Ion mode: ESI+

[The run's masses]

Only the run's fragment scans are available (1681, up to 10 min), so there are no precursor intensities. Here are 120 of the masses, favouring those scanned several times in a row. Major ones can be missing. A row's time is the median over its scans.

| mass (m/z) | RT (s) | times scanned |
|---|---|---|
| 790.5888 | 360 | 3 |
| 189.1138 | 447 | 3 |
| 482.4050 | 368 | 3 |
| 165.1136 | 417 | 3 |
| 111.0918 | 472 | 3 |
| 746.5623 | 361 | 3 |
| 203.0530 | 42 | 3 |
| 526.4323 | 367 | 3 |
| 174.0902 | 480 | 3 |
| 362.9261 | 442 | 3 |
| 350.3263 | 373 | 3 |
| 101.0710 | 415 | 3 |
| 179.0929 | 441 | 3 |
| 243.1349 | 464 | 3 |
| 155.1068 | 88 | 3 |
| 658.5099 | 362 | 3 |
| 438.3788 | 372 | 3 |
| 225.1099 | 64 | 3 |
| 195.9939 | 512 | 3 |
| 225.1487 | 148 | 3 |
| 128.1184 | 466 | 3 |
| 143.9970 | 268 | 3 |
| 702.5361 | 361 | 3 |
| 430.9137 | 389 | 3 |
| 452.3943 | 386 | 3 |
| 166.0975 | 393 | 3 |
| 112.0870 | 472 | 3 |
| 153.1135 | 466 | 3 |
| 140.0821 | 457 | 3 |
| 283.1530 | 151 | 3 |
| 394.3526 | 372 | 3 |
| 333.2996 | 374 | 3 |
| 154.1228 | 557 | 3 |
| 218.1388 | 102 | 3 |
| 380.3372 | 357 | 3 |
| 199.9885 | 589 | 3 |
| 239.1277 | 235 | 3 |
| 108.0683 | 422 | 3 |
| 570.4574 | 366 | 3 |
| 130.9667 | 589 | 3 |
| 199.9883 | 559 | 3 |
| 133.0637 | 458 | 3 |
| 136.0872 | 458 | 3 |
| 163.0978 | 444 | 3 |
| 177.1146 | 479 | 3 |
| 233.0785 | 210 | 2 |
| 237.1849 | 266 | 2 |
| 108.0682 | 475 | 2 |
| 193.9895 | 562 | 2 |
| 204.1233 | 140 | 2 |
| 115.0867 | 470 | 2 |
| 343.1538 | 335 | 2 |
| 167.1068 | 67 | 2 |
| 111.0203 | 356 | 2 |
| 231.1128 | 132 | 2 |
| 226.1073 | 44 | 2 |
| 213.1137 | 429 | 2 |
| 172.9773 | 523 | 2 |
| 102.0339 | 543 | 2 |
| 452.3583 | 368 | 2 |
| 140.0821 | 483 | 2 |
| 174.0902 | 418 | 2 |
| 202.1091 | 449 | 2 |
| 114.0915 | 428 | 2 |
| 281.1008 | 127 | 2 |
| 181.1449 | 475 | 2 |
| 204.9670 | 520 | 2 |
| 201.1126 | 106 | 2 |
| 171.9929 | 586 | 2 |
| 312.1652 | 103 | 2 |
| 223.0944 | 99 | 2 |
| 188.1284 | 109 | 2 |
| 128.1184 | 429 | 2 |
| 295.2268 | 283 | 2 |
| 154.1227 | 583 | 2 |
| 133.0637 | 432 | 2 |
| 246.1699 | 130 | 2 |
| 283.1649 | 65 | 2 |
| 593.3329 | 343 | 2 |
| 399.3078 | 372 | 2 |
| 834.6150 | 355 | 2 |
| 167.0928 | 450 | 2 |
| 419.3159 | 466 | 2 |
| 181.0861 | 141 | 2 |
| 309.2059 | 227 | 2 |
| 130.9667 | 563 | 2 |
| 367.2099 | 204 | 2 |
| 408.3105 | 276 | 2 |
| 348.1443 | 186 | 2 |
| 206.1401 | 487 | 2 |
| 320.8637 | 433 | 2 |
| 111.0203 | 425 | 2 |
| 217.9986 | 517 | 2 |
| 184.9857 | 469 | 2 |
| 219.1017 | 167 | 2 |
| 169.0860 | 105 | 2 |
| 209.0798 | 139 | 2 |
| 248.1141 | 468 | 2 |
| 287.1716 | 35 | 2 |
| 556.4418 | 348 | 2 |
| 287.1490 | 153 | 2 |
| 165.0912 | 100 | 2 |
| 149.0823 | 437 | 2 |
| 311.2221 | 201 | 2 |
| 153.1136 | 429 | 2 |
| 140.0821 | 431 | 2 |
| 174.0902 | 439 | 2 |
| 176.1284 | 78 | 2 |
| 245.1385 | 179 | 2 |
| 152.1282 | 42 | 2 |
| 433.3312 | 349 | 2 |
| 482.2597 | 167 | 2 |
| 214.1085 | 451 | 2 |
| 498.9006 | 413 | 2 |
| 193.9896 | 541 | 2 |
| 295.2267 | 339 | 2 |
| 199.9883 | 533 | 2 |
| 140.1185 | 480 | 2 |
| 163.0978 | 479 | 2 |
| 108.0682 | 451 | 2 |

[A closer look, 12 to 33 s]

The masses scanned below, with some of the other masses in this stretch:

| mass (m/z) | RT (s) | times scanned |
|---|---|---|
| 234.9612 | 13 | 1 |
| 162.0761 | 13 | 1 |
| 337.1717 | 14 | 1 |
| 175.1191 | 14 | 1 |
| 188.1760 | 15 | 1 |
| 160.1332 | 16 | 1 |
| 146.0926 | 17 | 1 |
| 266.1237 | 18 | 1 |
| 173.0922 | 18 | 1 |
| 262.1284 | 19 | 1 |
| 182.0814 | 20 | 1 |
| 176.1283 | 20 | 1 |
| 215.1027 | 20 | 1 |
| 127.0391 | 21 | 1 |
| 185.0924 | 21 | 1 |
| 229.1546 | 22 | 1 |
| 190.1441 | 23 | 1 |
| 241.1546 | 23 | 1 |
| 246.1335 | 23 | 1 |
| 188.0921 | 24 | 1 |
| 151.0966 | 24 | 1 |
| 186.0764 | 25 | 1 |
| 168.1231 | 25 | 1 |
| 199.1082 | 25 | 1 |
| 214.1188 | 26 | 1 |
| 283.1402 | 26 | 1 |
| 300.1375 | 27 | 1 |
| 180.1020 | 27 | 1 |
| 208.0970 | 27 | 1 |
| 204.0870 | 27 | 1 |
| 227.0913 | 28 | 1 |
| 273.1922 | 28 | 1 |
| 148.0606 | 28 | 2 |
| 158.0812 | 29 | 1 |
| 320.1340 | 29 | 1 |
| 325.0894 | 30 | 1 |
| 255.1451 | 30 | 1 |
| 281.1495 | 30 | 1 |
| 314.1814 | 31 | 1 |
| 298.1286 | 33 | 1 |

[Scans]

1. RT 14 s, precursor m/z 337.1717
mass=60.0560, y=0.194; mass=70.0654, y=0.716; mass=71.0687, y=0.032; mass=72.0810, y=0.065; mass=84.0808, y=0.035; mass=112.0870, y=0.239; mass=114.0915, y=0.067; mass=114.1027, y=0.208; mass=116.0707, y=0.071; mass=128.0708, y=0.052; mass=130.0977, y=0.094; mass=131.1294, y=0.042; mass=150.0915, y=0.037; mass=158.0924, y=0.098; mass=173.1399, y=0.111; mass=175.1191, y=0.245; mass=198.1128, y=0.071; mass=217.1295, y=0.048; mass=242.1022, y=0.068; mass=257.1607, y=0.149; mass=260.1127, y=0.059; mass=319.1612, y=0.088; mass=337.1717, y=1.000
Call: C12H25N4O7+; most likely C12H24N4O7 as [M+H]+. No structure assigned.
Chance of each structure for C12H24N4O7 [M+H]+: N2-Fructopyranosylarginine, N=C(N)NCCCC(NCC1(O)OCC(O)C(O)C1O)C(=O)O, p=22%; NC(N)=NCCCC(NCC(=O)C(O)C(O)C(O)CO)C(=O)O, p=9%; NC(N)=NCCCC(NC1C(O)OC(CO)C(O)C1O)C(=O)O, p=5%; not listed, p=64%
Peak formulas, by exact mass: 70.0654 = C4H8N+; 72.0810 = C4H10N+; 84.0808 = C5H10N+; 112.0870 = C5H10N3+; 114.1027 = C5H12N3+; 116.0707 = C5H10NO2+; 128.0708 = C6H10NO2+; 130.0977 = C5H12N3O+; 131.1294 = C5H15N4+; 150.0915 = C9H12NO+; 158.0924 = C6H12N3O2+; 173.1399 = C7H17N4O+; 175.1191 = C6H15N4O2+; 198.1128 = C10H16NO3+; 217.1295 = C8H17N4O3+; 242.1022 = C11H16NO5+; 257.1607 = C11H21N4O3+; 260.1127 = C11H18NO6+; 319.1612 = C12H23N4O6+; 337.1717 = precursor

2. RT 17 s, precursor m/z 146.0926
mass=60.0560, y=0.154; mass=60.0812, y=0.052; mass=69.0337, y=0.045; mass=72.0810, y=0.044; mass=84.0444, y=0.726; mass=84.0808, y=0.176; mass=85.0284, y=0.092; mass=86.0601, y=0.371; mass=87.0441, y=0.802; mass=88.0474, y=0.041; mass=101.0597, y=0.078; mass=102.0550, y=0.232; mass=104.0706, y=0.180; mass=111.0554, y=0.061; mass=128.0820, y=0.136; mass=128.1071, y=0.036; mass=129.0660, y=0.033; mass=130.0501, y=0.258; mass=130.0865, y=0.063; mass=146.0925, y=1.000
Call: The ion is C5H12N3O2+.
Peak formulas, by exact mass: 60.0812 = C3H10N+; 69.0337 = C4H5O+; 72.0810 = C4H10N+; 84.0444 = C4H6NO+; 85.0284 = C4H5O2+; 86.0601 = C4H8NO+; 87.0441 = C4H7O2+; 102.0550 = C4H8NO2+; 104.0706 = C4H10NO2+; 111.0554 = C5H7N2O+; 128.0820 = C5H10N3O+; 129.0660 = C5H9N2O2+; 146.0925 = precursor

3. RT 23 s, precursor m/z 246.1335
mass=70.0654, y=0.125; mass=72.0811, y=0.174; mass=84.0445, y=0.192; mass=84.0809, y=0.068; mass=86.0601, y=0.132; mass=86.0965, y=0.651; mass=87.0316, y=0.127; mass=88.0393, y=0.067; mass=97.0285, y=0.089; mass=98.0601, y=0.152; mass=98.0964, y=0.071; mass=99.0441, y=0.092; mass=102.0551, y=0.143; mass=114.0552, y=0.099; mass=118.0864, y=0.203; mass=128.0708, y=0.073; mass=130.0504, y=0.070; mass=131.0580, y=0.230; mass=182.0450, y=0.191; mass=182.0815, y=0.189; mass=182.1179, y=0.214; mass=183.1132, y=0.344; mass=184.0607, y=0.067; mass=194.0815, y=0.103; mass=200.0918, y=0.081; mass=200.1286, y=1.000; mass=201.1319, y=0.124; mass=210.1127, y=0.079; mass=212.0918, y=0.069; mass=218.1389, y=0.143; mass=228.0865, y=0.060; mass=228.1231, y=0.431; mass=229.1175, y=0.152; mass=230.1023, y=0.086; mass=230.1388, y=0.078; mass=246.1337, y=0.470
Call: The ion is C11H20NO5+. Likely class: Carboxylic acids and derivatives.
Peak formulas, by exact mass: 70.0654 = C4H8N+; 72.0811 = C4H10N+; 84.0445 = C4H6NO+; 84.0809 = C5H10N+; 86.0601 = C4H8NO+; 86.0965 = C5H12N+; 88.0393 = C3H6NO2+; 97.0285 = C5H5O2+; 98.0601 = C5H8NO+; 98.0964 = C6H12N+; 99.0441 = C5H7O2+; 102.0551 = C4H8NO2+; 114.0552 = C5H8NO2+; 118.0864 = C5H12NO2+; 128.0708 = C6H10NO2+; 130.0504 = C5H8NO3+; 182.0815 = C9H12NO3+; 182.1179 = C10H16NO2+; 184.0607 = C8H10NO4+; 194.0815 = C10H12NO3+; 200.0918 = C9H14NO4+; 200.1286 = C10H18NO3+; 210.1127 = C11H16NO3+; 212.0918 = C10H14NO4+; 218.1389 = C10H20NO4+; 228.1231 = C11H18NO4+; 230.1023 = C10H16NO5+; 246.1337 = precursor

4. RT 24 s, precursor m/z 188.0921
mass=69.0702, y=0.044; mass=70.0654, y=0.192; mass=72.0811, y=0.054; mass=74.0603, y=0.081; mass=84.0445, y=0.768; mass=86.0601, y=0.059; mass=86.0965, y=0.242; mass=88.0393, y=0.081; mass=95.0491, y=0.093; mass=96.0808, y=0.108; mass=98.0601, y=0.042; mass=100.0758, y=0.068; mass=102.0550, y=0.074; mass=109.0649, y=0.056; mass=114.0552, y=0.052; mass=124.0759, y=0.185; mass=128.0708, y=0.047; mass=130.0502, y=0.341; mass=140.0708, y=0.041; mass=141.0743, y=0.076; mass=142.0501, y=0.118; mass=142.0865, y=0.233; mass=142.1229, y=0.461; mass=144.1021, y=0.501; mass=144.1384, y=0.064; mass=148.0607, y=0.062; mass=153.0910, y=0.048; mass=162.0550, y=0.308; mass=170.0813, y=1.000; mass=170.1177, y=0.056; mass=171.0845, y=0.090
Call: The ion is C8H14NO4+. Likely class: Carboxylic acids and derivatives.
Peak formulas, by exact mass: 69.0702 = C5H9+; 70.0654 = C4H8N+; 72.0811 = C4H10N+; 74.0603 = C3H8NO+; 84.0445 = C4H6NO+; 86.0601 = C4H8NO+; 86.0965 = C5H12N+; 88.0393 = C3H6NO2+; 95.0491 = C6H7O+; 96.0808 = C6H10N+; 98.0601 = C5H8NO+; 100.0758 = C5H10NO+; 102.0550 = C4H8NO2+; 109.0649 = C7H9O+; 114.0552 = C5H8NO2+; 124.0759 = C7H10NO+; 128.0708 = C6H10NO2+; 130.0502 = C5H8NO3+; 140.0708 = C7H10NO2+; 142.0501 = C6H8NO3+; 142.0865 = C7H12NO2+; 144.1021 = C7H14NO2+; 148.0607 = C5H10NO4+; 170.0813 = C8H12NO3+

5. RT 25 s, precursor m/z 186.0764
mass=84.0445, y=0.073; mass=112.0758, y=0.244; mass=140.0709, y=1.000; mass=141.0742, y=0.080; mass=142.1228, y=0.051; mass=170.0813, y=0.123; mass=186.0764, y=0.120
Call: The ion is C8H12NO4+.
Chance of each structure for C8H11NO4 [M+H]+: 1-(2-oxopropanoyl)pyrrolidine-2-carboxylic acid, CC(=O)C(=O)N1CCCC1C(=O)O, p=23%; not listed, p=77%
Peak formulas, by exact mass: 84.0445 = C4H6NO+; 112.0758 = C6H10NO+; 140.0709 = C7H10NO2+; 186.0764 = precursor

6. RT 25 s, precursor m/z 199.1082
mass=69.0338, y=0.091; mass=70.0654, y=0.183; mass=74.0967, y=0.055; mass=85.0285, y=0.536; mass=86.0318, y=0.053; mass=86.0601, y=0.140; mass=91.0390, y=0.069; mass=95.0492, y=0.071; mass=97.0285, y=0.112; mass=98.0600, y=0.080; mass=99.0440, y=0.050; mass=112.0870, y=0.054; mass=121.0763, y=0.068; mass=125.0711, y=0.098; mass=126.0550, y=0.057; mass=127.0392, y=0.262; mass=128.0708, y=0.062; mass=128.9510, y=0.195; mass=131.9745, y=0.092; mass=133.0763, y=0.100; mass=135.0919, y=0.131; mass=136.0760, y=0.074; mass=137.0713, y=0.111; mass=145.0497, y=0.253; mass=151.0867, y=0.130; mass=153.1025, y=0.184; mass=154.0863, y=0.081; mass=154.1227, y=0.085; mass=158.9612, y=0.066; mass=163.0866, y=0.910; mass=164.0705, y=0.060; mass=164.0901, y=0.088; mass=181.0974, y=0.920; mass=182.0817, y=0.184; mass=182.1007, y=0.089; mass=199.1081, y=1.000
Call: C9H15N2O3+ fits the precursor's mass; [M+H]+ of C9H14N2O3. Structure not assigned.
Peak formulas, by exact mass: 69.0338 = C4H5O+; 70.0654 = C4H8N+; 74.0967 = C4H12N+; 85.0285 = C4H5O2+; 86.0601 = C4H8NO+; 91.0390 = C3H7O3+; 95.0492 = C6H7O+; 97.0285 = C5H5O2+; 98.0600 = C5H8NO+; 99.0440 = C5H7O2+; 121.0763 = C7H9N2+; 125.0711 = C6H9N2O+; 126.0550 = C6H8NO2+; 127.0392 = C6H7O3+; 128.0708 = C6H10NO2+; 133.0763 = C8H9N2+; 135.0919 = C8H11N2+; 136.0760 = C8H10NO+; 137.0713 = C7H9N2O+; 151.0867 = C8H11N2O+; 153.1025 = C8H13N2O+; 154.0863 = C8H12NO2+; 163.0866 = C9H11N2O+; 164.0705 = C9H10NO2+; 181.0974 = C9H13N2O2+; 182.0817 = C9H12NO3+; 199.1081 = precursor

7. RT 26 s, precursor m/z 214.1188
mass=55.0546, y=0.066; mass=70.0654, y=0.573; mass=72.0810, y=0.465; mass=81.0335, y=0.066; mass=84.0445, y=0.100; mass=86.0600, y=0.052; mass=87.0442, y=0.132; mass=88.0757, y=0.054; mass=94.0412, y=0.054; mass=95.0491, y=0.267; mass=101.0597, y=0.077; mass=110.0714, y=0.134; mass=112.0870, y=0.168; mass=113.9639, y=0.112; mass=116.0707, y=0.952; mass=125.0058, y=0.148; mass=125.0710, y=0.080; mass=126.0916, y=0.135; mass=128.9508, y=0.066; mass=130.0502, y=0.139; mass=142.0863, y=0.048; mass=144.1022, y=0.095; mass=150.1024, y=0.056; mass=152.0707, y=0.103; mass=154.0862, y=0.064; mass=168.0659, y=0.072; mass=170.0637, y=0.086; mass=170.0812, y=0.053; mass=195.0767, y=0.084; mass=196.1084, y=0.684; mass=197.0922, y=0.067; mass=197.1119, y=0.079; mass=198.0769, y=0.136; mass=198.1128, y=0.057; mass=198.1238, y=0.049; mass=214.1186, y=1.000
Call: C9H16N3O3+; most likely C9H15N3O3 as [M+H]+. No structure assigned.
Chance of each structure for C9H15N3O3 [M+H]+: CC(C)C(NC(=O)C=CC(=N)N)C(=O)O (in silico), p=10%; not listed, p=90%
Peak formulas, by exact mass: 55.0546 = C4H7+; 70.0654 = C4H8N+; 72.0810 = C4H10N+; 81.0335 = C5H5O+; 84.0445 = C4H6NO+; 86.0600 = C4H8NO+; 87.0442 = C4H7O2+; 88.0757 = C4H10NO+; 95.0491 = C6H7O+; 101.0597 = C5H9O2+; 110.0714 = C5H8N3+; 112.0870 = C5H10N3+; 116.0707 = C5H10NO2+; 125.0710 = C6H9N2O+; 126.0916 = C7H12NO+; 130.0502 = C5H8NO3+; 142.0863 = C7H12NO2+; 144.1022 = C7H14NO2+; 150.1024 = C8H12N3+; 152.0707 = C8H10NO2+; 154.0862 = C8H12NO2+; 168.0659 = C8H10NO3+; 170.0812 = C8H12NO3+; 196.1084 = C9H14N3O2+; 197.0922 = C9H13N2O3+; 214.1186 = precursor

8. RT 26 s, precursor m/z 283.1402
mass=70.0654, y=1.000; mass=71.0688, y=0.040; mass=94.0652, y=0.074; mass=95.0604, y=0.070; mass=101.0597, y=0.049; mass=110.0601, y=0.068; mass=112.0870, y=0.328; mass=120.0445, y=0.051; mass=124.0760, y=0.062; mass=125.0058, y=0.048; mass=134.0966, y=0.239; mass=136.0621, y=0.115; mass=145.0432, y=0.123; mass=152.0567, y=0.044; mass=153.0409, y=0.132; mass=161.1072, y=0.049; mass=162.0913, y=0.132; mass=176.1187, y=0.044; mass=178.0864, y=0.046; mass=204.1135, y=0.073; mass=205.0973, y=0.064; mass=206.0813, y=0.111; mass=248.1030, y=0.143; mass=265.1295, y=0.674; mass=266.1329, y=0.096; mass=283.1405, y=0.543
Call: C12H19N4O4+; most likely C12H18N4O4 as [M+H]+. No structure assigned. Likely class: Carboxylic acids and derivatives.
Chance of each structure for C12H18N4O4 [M+H]+: N=C(N)NCCCC(C(=O)O)n1c(C=O)ccc1CO (in silico), p=13%; NC(N)=NCCCC(N=Cc1ccc(CO)o1)C(=O)O, p=9%; not listed, p=78%
Peak formulas, by exact mass: 70.0654 = C4H8N+; 94.0652 = C6H8N+; 95.0604 = C5H7N2+; 101.0597 = C5H9O2+; 110.0601 = C6H8NO+; 112.0870 = C5H10N3+; 120.0445 = C7H6NO+; 124.0760 = C7H10NO+; 134.0966 = C9H12N+; 153.0409 = C5H5N4O2+; 161.1072 = C10H13N2+; 162.0913 = C10H12NO+; 176.1187 = C10H14N3+; 178.0864 = C10H12NO2+; 204.1135 = C11H14N3O+; 205.0973 = C11H13N2O2+; 206.0813 = C11H12NO3+; 248.1030 = C12H14N3O3+; 265.1295 = C12H17N4O3+; 283.1405 = precursor

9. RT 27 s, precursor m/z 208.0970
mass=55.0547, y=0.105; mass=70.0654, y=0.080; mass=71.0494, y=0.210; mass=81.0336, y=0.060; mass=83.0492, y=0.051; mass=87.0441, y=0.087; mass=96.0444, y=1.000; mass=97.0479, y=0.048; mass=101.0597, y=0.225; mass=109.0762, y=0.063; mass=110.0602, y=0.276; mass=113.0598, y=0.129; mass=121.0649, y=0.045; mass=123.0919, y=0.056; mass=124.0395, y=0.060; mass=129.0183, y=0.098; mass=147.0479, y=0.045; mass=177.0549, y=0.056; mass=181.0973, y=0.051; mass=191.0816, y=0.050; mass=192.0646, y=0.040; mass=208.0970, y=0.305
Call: The ion is C11H14NO3+.
Peak formulas, by exact mass: 55.0547 = C4H7+; 70.0654 = C4H8N+; 71.0494 = C4H7O+; 81.0336 = C5H5O+; 83.0492 = C5H7O+; 87.0441 = C4H7O2+; 96.0444 = C5H6NO+; 101.0597 = C5H9O2+; 110.0602 = C6H8NO+; 113.0598 = C6H9O2+; 121.0649 = C8H9O+; 124.0395 = C6H6NO2+; 177.0549 = C10H9O3+; 208.0970 = precursor

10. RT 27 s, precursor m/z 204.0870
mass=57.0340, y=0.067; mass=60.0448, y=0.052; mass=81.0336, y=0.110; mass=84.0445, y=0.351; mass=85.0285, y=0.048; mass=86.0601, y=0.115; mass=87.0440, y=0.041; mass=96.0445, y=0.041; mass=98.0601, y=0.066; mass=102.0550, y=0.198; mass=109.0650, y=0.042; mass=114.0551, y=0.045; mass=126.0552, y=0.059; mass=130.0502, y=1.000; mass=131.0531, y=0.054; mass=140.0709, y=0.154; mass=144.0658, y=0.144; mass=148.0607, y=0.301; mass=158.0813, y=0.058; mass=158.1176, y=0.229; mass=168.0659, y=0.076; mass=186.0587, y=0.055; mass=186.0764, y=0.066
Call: Tentatively 2-(propanoylamino)pentanedioic acid, CCC(=O)NC(CCC(=O)O)C(=O)O or a related isomer (C8H13NO5, [M+H]+). Likely class: Carboxylic acids and derivatives.
Chance of each structure for C8H13NO5 [M+H]+: 2-(propanoylamino)pentanedioic acid, CCC(=O)NC(CCC(=O)O)C(=O)O, p=42%; not listed, p=58%
Peak formulas, by exact mass: 57.0340 = C3H5O+; 60.0448 = C2H6NO+; 81.0336 = C5H5O+; 84.0445 = C4H6NO+; 85.0285 = C4H5O2+; 86.0601 = C4H8NO+; 87.0440 = C4H7O2+; 96.0445 = C5H6NO+; 98.0601 = C5H8NO+; 102.0550 = C4H8NO2+; 109.0650 = C7H9O+; 114.0551 = C5H8NO2+; 126.0552 = C6H8NO2+; 130.0502 = C5H8NO3+; 140.0709 = C7H10NO2+; 144.0658 = C6H10NO3+; 148.0607 = C5H10NO4+; 158.0813 = C7H12NO3+; 168.0659 = C8H10NO3+; 186.0764 = C8H12NO4+

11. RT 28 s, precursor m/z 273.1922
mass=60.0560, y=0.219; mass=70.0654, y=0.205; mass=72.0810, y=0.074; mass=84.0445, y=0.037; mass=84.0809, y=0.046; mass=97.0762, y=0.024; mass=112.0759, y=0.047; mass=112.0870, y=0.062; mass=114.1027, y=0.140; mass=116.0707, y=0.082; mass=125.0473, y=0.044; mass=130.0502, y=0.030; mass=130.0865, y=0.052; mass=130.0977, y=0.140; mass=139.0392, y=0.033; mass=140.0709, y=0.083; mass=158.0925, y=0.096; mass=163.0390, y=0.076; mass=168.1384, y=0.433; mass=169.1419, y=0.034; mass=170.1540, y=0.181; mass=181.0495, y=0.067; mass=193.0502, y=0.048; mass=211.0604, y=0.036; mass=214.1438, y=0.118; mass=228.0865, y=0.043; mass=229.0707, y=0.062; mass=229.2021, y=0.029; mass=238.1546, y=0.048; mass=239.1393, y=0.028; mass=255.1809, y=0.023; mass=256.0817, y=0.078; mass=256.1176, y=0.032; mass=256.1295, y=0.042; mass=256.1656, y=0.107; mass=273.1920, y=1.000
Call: C12H25N4O3+; most likely C12H24N4O3 as [M+H]+. No structure assigned. Likely class: Carboxylic acids and derivatives.
Peak formulas, by exact mass: 70.0654 = C4H8N+; 72.0810 = C4H10N+; 84.0445 = C4H6NO+; 84.0809 = C5H10N+; 97.0762 = C5H9N2+; 112.0759 = C6H10NO+; 112.0870 = C5H10N3+; 114.1027 = C5H12N3+; 116.0707 = C5H10NO2+; 125.0473 = C6H7NO2+•; 130.0502 = C5H8NO3+; 130.0865 = C6H12NO2+; 130.0977 = C5H12N3O+; 139.0392 = C7H7O3+; 140.0709 = C7H10NO2+; 158.0925 = C6H12N3O2+; 168.1384 = C10H18NO+; 170.1540 = C10H20NO+; 214.1438 = C11H20NO3+; 229.2021 = C11H25N4O+; 238.1546 = C12H20N3O2+; 255.1809 = C12H23N4O2+; 256.1656 = C12H22N3O3+; 273.1920 = precursor

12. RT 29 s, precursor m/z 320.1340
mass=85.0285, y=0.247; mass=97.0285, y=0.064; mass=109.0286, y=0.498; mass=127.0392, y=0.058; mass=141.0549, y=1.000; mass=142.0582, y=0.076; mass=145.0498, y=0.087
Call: The ion is C13H22NO8+. Likely class: Organooxygen compounds.
Peak formulas, by exact mass: 85.0285 = C4H5O2+; 97.0285 = C5H5O2+; 109.0286 = C6H5O2+; 127.0392 = C6H7O3+; 141.0549 = C7H9O3+; 145.0498 = C6H9O4+

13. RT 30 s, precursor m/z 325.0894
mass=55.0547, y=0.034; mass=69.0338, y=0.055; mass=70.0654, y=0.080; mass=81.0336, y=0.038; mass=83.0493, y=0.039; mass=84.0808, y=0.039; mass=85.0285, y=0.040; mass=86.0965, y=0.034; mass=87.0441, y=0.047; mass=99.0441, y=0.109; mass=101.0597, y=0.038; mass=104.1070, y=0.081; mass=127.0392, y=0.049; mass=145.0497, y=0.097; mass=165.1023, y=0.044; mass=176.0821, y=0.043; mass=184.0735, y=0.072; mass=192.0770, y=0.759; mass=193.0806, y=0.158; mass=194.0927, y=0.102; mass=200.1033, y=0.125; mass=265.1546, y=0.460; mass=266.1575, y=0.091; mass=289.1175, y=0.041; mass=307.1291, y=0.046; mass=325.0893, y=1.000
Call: Low-mass fragments fit 145.0497 C6H9O4+, 127.0392 C6H7O3+, 104.1070 C5H14NO+, 99.0441 C5H7O2+, 87.0441 C4H7O2+, 85.0285 C4H5O2+, 84.0808 C5H10N+, 83.0493 C5H7O+, 70.0654 C4H8N+, 69.0338 C4H5O+.

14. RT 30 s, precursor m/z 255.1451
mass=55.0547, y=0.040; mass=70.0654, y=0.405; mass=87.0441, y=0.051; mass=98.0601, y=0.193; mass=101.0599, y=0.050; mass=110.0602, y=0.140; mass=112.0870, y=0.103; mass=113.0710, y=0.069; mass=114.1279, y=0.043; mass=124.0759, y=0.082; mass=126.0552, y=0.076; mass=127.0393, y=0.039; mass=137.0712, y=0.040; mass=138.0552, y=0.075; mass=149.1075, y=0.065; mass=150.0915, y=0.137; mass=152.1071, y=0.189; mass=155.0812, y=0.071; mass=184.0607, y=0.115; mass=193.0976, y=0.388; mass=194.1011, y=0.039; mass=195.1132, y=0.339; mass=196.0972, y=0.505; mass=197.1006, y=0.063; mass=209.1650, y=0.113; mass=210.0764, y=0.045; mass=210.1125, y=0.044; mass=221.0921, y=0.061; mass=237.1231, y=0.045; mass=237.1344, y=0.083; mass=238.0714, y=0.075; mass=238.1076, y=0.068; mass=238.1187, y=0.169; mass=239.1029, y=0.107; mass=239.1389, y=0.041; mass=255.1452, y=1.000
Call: The ion is C11H19N4O3+.
Peak formulas, by exact mass: 55.0547 = C4H7+; 70.0654 = C4H8N+; 87.0441 = C4H7O2+; 98.0601 = C5H8NO+; 101.0599 = C5H9O2+; 110.0602 = C6H8NO+; 112.0870 = C5H10N3+; 113.0710 = C5H9N2O+; 114.1279 = C7H16N+; 124.0759 = C7H10NO+; 126.0552 = C6H8NO2+; 127.0393 = C6H7O3+; 137.0712 = C7H9N2O+; 138.0552 = C7H8NO2+; 149.1075 = C9H13N2+; 150.0915 = C9H12NO+; 152.1071 = C9H14NO+; 155.0812 = C7H11N2O2+; 193.0976 = C10H13N2O2+; 195.1132 = C10H15N2O2+; 196.0972 = C10H14NO3+; 237.1344 = C11H17N4O2+; 238.1187 = C11H16N3O3+; 255.1452 = precursor

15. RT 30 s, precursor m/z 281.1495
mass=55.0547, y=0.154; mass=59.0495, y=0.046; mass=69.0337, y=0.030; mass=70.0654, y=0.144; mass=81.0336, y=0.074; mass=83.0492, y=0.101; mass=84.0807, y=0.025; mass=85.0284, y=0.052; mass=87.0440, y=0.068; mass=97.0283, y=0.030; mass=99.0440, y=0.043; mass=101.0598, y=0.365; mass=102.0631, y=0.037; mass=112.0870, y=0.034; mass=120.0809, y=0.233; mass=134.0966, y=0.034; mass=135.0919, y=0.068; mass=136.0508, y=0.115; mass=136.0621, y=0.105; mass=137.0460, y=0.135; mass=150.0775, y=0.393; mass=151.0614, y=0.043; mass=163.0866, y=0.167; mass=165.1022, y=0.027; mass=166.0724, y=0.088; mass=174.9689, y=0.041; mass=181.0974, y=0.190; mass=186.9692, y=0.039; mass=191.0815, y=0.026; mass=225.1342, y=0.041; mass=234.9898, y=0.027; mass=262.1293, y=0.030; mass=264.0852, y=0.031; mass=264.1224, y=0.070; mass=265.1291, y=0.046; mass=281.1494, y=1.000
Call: C14H21N2O4+; most likely C14H20N2O4 as [M+H]+. No structure assigned. Likely class: Carboxylic acids and derivatives. This scan alone may not settle the call.
Chance of each structure for C14H20N2O4 [M+H]+: Val-Tyr, CC(C)C(N)C(=O)NC(Cc1ccc(O)cc1)C(=O)O, p=17%; Tyrosyl-Valine, CC(C)C(NC(=O)C(N)Cc1ccc(O)cc1)C(=O)O, p=9%; not listed, p=74%
Peak formulas, by exact mass: 55.0547 = C4H7+; 59.0495 = C3H7O+; 69.0337 = C4H5O+; 70.0654 = C4H8N+; 81.0336 = C5H5O+; 83.0492 = C5H7O+; 84.0807 = C5H10N+; 85.0284 = C4H5O2+; 87.0440 = C4H7O2+; 97.0283 = C5H5O2+; 99.0440 = C5H7O2+; 101.0598 = C5H9O2+; 120.0809 = C8H10N+; 134.0966 = C9H12N+; 135.0919 = C8H11N2+; 163.0866 = C9H11N2O+; 165.1022 = C9H13N2O+; 181.0974 = C9H13N2O2+; 191.0815 = C10H11N2O2+; 264.1224 = C14H18NO4+; 281.1494 = precursor

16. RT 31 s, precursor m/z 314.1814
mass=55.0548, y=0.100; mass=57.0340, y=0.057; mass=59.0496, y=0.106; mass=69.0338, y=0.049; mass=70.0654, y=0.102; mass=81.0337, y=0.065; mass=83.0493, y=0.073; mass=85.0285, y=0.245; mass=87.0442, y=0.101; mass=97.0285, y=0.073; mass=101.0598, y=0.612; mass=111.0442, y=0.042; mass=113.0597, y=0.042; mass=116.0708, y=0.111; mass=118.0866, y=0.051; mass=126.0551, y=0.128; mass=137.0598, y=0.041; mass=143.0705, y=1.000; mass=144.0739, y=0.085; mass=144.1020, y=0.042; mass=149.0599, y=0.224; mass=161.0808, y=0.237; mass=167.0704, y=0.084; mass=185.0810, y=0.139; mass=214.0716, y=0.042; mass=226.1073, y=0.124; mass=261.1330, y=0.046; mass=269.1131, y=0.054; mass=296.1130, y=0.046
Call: C12H28NO8+; most likely C12H24O8 as [M+NH4]+. No structure assigned.
Peak formulas, by exact mass: 55.0548 = C4H7+; 57.0340 = C3H5O+; 59.0496 = C3H7O+; 69.0338 = C4H5O+; 81.0337 = C5H5O+; 83.0493 = C5H7O+; 85.0285 = C4H5O2+; 87.0442 = C4H7O2+; 97.0285 = C5H5O2+; 101.0598 = C5H9O2+; 111.0442 = C6H7O2+; 113.0597 = C6H9O2+; 137.0598 = C8H9O2+; 143.0705 = C7H11O3+; 149.0599 = C9H9O2+; 161.0808 = C7H13O4+; 167.0704 = C9H11O3+; 185.0810 = C9H13O4+; 226.1073 = C11H16NO4+; 261.1330 = C12H21O6+

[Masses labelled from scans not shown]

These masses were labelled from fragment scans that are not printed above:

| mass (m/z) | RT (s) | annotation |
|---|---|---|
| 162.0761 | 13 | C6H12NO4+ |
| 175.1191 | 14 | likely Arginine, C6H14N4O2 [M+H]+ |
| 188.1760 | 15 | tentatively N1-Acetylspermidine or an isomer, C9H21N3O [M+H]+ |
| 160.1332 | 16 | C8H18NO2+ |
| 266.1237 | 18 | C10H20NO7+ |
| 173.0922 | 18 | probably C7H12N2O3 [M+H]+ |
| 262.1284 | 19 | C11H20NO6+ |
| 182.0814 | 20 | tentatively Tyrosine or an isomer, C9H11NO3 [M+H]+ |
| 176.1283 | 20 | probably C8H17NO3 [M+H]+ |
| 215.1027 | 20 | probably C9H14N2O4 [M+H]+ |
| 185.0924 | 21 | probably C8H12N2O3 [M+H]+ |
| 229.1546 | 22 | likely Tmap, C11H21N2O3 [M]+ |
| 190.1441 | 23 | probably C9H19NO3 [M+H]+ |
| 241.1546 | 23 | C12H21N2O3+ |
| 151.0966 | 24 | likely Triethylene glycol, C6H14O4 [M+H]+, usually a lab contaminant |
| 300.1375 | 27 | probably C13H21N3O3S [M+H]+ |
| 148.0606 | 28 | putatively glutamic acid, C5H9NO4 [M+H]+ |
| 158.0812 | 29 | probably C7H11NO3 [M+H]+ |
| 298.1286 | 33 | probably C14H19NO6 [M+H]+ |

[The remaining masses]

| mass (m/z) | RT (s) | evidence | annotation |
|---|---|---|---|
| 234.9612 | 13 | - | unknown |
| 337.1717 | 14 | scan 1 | probably C12H24N4O7 [M+H]+ |
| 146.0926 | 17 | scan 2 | C5H12N3O2+ |
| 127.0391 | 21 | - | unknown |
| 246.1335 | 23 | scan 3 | C11H20NO5+ |
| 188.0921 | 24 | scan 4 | C8H14NO4+ |
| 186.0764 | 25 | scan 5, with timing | probably [M+H-H2O]+ of the molecule that gives 204.0870 (tentatively 2-(propanoylamino)pentanedioic acid or an isomer) |
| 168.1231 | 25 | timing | probably [M+NH4]+ of the molecule that gives 151.0966 (likely Triethylene glycol), usually a lab contaminant |
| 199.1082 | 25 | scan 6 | probably C9H14N2O3 [M+H]+ |
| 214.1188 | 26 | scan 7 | probably C9H15N3O3 [M+H]+ |
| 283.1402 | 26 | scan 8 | probably C12H18N4O4 [M+H]+ |
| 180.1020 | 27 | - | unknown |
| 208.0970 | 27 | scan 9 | C11H14NO3+ |
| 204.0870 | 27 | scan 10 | tentatively 2-(propanoylamino)pentanedioic acid or an isomer, C8H13NO5 [M+H]+ |
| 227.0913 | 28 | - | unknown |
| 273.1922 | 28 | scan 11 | probably C12H24N4O3 [M+H]+ |
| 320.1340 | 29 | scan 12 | C13H22NO8+ |
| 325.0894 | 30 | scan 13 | unknown |
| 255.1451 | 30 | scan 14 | C11H19N4O3+ |
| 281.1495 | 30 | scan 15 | probably C14H20N2O4 [M+H]+ |
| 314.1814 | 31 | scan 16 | probably C12H24O8 [M+NH4]+ |

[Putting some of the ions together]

- At 24 s, 2 masses probably come from one molecule, likely Triethylene glycol (C6H14O4), usually a lab contaminant: 151.0966 [M+H]+ and 168.1231 [M+NH4]+.
- At 27 s, 2 masses probably come from one molecule, tentatively 2-(propanoylamino)pentanedioic acid or an isomer (C8H13NO5): 204.0870 [M+H]+ and 186.0764 [M+H-H2O]+.